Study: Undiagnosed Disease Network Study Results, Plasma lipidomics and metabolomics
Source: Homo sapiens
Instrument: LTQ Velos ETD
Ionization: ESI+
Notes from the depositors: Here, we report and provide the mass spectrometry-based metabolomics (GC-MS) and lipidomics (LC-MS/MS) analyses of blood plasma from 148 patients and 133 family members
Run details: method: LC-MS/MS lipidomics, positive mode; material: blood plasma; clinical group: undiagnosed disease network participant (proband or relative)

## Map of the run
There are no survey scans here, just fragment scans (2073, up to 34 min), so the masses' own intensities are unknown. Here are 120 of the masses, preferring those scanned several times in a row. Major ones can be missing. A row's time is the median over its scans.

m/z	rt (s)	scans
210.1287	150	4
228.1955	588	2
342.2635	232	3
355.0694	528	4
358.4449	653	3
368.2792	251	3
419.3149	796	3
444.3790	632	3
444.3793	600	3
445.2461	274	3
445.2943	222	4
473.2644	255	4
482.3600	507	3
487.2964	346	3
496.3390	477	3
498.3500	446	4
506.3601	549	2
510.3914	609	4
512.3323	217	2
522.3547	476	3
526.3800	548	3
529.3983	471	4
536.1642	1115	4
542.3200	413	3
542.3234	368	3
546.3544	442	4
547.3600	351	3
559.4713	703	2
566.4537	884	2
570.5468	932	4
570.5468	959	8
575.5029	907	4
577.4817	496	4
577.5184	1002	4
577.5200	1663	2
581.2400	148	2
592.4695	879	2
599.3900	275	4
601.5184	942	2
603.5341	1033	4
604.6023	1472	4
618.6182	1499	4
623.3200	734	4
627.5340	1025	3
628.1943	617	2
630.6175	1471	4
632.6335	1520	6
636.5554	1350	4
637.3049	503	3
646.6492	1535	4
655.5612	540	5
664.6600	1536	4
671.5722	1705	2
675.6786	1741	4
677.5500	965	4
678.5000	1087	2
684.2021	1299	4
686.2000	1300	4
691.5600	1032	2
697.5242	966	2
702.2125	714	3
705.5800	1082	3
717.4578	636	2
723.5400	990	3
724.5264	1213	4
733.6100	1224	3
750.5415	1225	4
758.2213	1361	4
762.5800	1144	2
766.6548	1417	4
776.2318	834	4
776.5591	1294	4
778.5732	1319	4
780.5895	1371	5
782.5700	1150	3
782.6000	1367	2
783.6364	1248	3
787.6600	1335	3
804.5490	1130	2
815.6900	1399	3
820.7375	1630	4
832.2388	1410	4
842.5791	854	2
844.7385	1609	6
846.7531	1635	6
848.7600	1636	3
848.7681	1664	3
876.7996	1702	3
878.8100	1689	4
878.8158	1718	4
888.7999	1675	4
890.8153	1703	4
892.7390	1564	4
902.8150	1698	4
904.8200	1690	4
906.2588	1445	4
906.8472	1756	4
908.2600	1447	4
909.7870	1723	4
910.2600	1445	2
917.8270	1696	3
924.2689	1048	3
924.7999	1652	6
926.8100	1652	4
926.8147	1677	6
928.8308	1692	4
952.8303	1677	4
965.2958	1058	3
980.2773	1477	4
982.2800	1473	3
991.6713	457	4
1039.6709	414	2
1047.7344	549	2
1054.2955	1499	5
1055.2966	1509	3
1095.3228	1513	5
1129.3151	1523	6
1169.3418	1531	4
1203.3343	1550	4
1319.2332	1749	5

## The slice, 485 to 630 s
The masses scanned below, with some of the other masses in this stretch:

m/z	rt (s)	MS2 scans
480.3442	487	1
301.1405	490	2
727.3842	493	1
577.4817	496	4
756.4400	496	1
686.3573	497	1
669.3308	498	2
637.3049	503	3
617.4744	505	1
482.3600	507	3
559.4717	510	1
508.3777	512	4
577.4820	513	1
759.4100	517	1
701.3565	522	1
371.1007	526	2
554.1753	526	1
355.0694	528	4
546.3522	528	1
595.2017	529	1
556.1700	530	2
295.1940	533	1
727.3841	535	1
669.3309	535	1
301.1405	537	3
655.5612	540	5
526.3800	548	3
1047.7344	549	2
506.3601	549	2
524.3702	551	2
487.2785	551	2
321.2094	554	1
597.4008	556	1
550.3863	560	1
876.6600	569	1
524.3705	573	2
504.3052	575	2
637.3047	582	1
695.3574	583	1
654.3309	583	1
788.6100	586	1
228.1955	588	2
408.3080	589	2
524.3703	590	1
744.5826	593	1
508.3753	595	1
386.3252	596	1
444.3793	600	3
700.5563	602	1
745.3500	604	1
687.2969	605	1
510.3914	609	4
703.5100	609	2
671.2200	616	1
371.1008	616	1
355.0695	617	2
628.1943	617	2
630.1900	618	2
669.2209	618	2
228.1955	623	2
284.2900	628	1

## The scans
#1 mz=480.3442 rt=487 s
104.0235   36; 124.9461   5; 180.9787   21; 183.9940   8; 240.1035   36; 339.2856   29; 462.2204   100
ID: Ion formula probably C24H51NO6P+. A better scan would help confirm this.

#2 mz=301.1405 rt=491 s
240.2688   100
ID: Composition C16H22NaO4+; not identified further. This ion alone may not settle the call. Much of the strong signal is not assigned to this ion.

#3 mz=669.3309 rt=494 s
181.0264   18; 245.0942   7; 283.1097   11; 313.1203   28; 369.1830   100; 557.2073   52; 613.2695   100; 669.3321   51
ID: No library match. Candidate ion formulas, none certain: C34H55O9P2+, score 0.24. Mass differences fit C4H8 to 613.2695.

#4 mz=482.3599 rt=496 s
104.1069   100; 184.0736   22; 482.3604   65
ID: Probably LPC O-16:0, C24H52NO6P, as [M+H]+. Estimated probability 0.84.
Peaks: 104.1069 C5H14NO+; 184.0736 C5H15NO4P+; 482.3604 precursor

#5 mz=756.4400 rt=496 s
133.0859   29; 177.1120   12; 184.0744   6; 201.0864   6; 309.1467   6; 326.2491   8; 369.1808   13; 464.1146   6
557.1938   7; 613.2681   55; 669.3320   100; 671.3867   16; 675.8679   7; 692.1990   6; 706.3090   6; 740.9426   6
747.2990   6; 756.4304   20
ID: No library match. No formula scored well. Small ions: 133.0859 C6H13O3+. Commonly read as 133.0859 (polyethylene glycol unit), though other structures fit.

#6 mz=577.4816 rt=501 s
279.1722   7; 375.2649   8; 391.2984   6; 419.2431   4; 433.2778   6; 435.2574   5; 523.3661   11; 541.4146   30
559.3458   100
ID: Composition C36H65O5+; not identified further. A better scan would help confirm this. Much of the strong signal is not assigned to this ion.

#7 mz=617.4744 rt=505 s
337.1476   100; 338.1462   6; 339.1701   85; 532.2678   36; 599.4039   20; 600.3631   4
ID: Ion formula probably C36H66NaO6+. A better scan would help confirm this.

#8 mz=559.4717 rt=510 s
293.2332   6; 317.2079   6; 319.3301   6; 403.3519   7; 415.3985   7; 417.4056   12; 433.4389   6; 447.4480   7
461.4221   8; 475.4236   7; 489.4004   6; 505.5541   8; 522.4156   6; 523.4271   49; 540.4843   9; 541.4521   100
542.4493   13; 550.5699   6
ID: Composition C36H63O4+; not identified further. A better scan would help confirm this. Much of the strong signal is not assigned to this ion.

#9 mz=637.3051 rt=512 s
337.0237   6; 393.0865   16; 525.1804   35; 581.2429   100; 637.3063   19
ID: [M+H]+ of C33H50O8P2; best candidate, uncertain: CC(C)(C)c1ccc(OP2(=O)OCC3(CO2)COP(=O)(Oc2ccc(C(C)(C)C)cc2C(C)(C)C)OC3)c(C(C)(C)C)c1. A better scan would help confirm this. Estimated probability 0.60.
Peaks: 337.0237 C11H15O8P2+; 393.0865 C15H23O8P2+; 525.1804 C25H35O8P2+; 581.2429 C29H43O8P2+; 637.3063 precursor
Possible structures for C33H50O8P2 [M+H]+ (probability): CC(C)(C)c1ccc(OP2(=O)OCC3(CO2)COP(=O)(Oc2ccc(C(C)(C)C)cc2C(C)(C)C)OC3)c(C(C)(C)C)c1, p=60%; other, p=40%

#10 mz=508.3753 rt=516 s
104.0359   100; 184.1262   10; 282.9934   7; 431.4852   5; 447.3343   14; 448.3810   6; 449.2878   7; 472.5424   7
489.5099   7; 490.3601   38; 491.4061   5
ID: Ion formula probably C26H55NO6P+. Much of the strong signal is not assigned to this ion.

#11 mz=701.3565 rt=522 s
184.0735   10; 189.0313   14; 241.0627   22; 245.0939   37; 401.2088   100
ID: Ion formula probably C35H59O10P2+. Estimated probability 0.75.
Peaks: 189.0313 C7H10O4P+; 241.0627 C11H14O4P+; 245.0939 C11H18O4P+; 401.2088 C20H34O6P+

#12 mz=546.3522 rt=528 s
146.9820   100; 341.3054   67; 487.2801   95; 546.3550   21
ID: Probably LPC 18:0, C26H54NO7P, as [M+Na]+. Estimated probability 0.74.
Peaks: 146.9820 C2H5NaO4P+; 341.3054 C21H41O3+; 487.2801 C23H45NaO7P+; 546.3550 precursor

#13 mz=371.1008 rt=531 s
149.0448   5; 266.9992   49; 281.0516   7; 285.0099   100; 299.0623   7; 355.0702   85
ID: Reads as siloxane background ion. A better scan would help confirm this. Estimated probability 0.93.

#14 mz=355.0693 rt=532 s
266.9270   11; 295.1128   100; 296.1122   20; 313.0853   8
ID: Reads as siloxane background ion. A better scan would help confirm this. Estimated probability 0.93.

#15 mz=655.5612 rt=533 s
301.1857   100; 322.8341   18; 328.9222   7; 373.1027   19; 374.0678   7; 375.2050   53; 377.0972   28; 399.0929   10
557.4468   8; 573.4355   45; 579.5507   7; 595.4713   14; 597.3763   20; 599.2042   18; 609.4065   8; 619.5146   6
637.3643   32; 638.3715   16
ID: Ion formula probably C38H75N2O6+. A better scan would help confirm this.

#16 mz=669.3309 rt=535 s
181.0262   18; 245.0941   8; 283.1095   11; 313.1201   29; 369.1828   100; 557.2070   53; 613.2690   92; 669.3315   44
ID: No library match. Candidate ion formulas, none certain: C34H55O9P2+, score 0.33. Mass differences fit C4H8 to 613.2690.

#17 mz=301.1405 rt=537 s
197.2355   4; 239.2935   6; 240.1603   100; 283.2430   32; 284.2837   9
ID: Ion formula probably C16H22NaO4+. A better scan would help confirm this. Much of the strong signal is not assigned to this ion.

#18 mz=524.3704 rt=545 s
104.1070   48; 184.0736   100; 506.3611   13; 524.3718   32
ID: Fragments are those of a lysophosphatidylcholine. Mass fits LPC 18:0, C26H54NO7P, as [M+H]+. The spectrum gives chain length, not branching or attachment site.
Peaks: 104.1070 C5H14NO+; 184.0736 C5H15NO4P+; 506.3611 C26H53NO6P+; 524.3718 precursor

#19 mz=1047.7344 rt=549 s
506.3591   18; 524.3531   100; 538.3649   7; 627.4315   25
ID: Appears at about the same time as scan 18, and together they fit one molecule, C26H54NO7P, as [M+H]+ there and [2M+H]+ here. The ion is then C52H109N2O14P2+.

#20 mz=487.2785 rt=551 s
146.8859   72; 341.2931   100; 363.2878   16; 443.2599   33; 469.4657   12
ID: Ion formula probably C23H45NaO7P+. A better scan would help confirm this.

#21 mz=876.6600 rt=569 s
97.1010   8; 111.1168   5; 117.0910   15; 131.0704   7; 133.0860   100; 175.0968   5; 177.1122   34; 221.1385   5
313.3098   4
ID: Likely formula C44H90O15 ([M+NH4]+, ion C44H94NO15+). Estimated probability 0.84. Likely class: Organooxygen compounds.
Peaks: 97.1010 C7H13+; 111.1168 C8H15+; 117.0910 C6H13O2+; 131.0704 C6H11O3+; 133.0860 C6H13O3+; 175.0968 C8H15O4+; 177.1122 C8H17O4+; 221.1385 C10H21O5+; 313.3098 C20H41O2+
Possible structures for C44H90O15 [M+NH4]+ (probability): CCCCCCCCCCCCCCCCOCCOCCOCCOCCOCCOCCOCCOCCOCCOCCOCCOCCOCCOCCO, p=48%; other, p=52%

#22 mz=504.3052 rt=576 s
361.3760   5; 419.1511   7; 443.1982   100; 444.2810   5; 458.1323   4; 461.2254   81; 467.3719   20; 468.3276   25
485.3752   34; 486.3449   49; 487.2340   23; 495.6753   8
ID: Composition C23H48NNaO7P+; not identified further. A better scan would help confirm this. Much of the strong signal is not assigned to this ion.

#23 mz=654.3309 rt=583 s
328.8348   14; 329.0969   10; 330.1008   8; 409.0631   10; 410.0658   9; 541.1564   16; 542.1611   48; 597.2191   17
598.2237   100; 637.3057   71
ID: Ion formula probably C33H54NO8P2+. This spectrum alone may not be enough to confirm it. Much of the strong signal is not assigned to this ion.

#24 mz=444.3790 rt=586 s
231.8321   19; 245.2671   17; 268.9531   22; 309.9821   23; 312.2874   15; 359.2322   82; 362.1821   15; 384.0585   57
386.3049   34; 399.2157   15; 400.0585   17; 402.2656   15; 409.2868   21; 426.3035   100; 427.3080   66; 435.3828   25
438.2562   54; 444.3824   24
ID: Ion formula probably C24H50N3O4+. A better scan would help confirm this. Much of the strong signal is not assigned to this ion.

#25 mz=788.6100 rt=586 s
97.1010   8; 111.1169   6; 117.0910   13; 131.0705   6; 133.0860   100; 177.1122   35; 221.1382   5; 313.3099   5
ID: Tentatively CCCCCCCCCCCCCCCCOCCOCCOCCOCCOCCOCCOCCOCCOCCOCCOCCOCCO or a related isomer (C40H82O13, [M+NH4]+). Estimated probability 0.58.
Peaks: 97.1010 C7H13+; 111.1169 C8H15+; 117.0910 C6H13O2+; 131.0705 C6H11O3+; 133.0860 C6H13O3+; 177.1122 C8H17O4+; 221.1382 C10H21O5+; 313.3099 C20H41O2+

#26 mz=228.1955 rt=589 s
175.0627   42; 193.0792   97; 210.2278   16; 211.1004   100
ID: Ion formula probably C13H26NO2+. A better scan would help confirm this. Much of the strong signal is not assigned to this ion.

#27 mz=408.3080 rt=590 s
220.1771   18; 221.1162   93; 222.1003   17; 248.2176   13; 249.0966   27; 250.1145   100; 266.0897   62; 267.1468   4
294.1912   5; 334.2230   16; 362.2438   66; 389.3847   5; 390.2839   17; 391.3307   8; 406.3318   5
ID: Ion formula probably C22H43NNaO4+. This ion alone may not settle the call. Much of the strong signal is not assigned to this ion.

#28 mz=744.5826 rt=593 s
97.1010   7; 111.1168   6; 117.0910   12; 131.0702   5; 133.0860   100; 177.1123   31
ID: Tentatively CCCCCCCCCCCCCCCCOCCOCCOCCOCCOCCOCCOCCOCCOCCOCCOCCO or a related isomer (C38H78O12, [M+NH4]+). Estimated probability 0.62. Likely class: Organooxygen compounds.
Peaks: 97.1010 C7H13+; 111.1168 C8H15+; 117.0910 C6H13O2+; 131.0702 C6H11O3+; 133.0860 C6H13O3+; 177.1123 C8H17O4+

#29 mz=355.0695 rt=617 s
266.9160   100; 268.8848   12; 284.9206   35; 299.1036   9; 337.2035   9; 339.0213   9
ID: Reads as siloxane background ion. A better scan would help confirm this. Estimated probability 0.93.

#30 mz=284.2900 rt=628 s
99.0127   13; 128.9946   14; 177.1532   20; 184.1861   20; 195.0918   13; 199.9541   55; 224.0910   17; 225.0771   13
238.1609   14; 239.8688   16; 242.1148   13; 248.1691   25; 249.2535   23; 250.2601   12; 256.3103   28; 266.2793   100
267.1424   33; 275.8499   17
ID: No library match. No formula scored well. Mass differences fit H2O to 266.2793, H2O + NH3 to 249.2535.

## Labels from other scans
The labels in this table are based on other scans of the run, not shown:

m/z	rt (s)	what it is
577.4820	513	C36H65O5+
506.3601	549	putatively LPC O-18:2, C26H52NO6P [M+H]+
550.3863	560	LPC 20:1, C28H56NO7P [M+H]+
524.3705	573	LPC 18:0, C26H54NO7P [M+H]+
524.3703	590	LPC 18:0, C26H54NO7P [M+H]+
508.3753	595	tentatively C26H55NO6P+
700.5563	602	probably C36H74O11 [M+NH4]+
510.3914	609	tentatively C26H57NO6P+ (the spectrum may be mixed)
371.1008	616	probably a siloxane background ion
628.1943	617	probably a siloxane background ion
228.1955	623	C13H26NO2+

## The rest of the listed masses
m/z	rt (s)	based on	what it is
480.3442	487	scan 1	tentatively C24H51NO6P+
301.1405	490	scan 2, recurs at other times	probably C16H22NaO4+ (the spectrum may be mixed) (perhaps background, or a peak's tail)
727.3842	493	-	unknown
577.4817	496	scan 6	probably C36H65O5+ (the spectrum may be mixed)
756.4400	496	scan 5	unknown
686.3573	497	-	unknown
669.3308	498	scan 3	unknown
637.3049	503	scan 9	tentatively CC(C)(C)c1ccc(OP2(=O)OCC3(CO2)COP(=O)(Oc2ccc(C(C)(C)C)cc2C(C)(C)C)OC3)c(C(C)(C)C)c1, C33H50O8P2 [M+H]+, usually a lab contaminant
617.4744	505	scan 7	tentatively C36H66NaO6+
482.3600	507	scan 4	likely LPC O-16:0, C24H52NO6P [M+H]+
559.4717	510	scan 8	probably C36H63O4+ (the spectrum may be mixed)
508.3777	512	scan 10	tentatively C26H55NO6P+ (the spectrum may be mixed)
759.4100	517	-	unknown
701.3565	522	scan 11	tentatively C35H59O10P2+
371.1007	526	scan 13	probably a siloxane background ion
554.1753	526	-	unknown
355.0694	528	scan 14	probably a siloxane background ion
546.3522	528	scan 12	likely LPC 18:0, C26H54NO7P [M+Na]+
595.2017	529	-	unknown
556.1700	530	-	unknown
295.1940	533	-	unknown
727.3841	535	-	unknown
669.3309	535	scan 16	unknown
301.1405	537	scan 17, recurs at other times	tentatively C16H22NaO4+ (the spectrum may be mixed) (perhaps background, or a peak's tail)
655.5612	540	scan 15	tentatively C38H75N2O6+
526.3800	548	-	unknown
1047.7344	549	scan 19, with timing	probably [2M+H]+ of the molecule that gives 524.3702 (LPC 18:0)
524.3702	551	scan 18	LPC 18:0, C26H54NO7P [M+H]+
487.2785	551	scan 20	tentatively C23H45NaO7P+
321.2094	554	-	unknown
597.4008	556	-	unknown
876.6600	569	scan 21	probably C44H90O15 [M+NH4]+
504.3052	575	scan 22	probably C23H48NNaO7P+ (the spectrum may be mixed)
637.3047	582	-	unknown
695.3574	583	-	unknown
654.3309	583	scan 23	tentatively C33H54NO8P2+ (the spectrum may be mixed)
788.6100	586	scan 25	tentatively CCCCCCCCCCCCCCCCOCCOCCOCCOCCOCCOCCOCCOCCOCCOCCOCCOCCO or an isomer, C40H82O13 [M+NH4]+, usually a lab contaminant
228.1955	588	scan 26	tentatively C13H26NO2+ (the spectrum may be mixed)
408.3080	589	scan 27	tentatively C22H43NNaO4+ (the spectrum may be mixed)
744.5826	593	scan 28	tentatively CCCCCCCCCCCCCCCCOCCOCCOCCOCCOCCOCCOCCOCCOCCOCCOCCO or an isomer, C38H78O12 [M+NH4]+, usually a lab contaminant
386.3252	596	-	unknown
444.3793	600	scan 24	tentatively C24H50N3O4+ (the spectrum may be mixed)
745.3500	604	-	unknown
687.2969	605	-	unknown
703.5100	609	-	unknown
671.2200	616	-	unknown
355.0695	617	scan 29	probably a siloxane background ion
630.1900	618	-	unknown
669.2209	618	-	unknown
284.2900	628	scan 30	unknown

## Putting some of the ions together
- At 551 s, 2 masses probably come from one molecule, LPC 18:0 (C26H54NO7P): 524.3702 [M+H]+ and 1047.7344 [2M+H]+.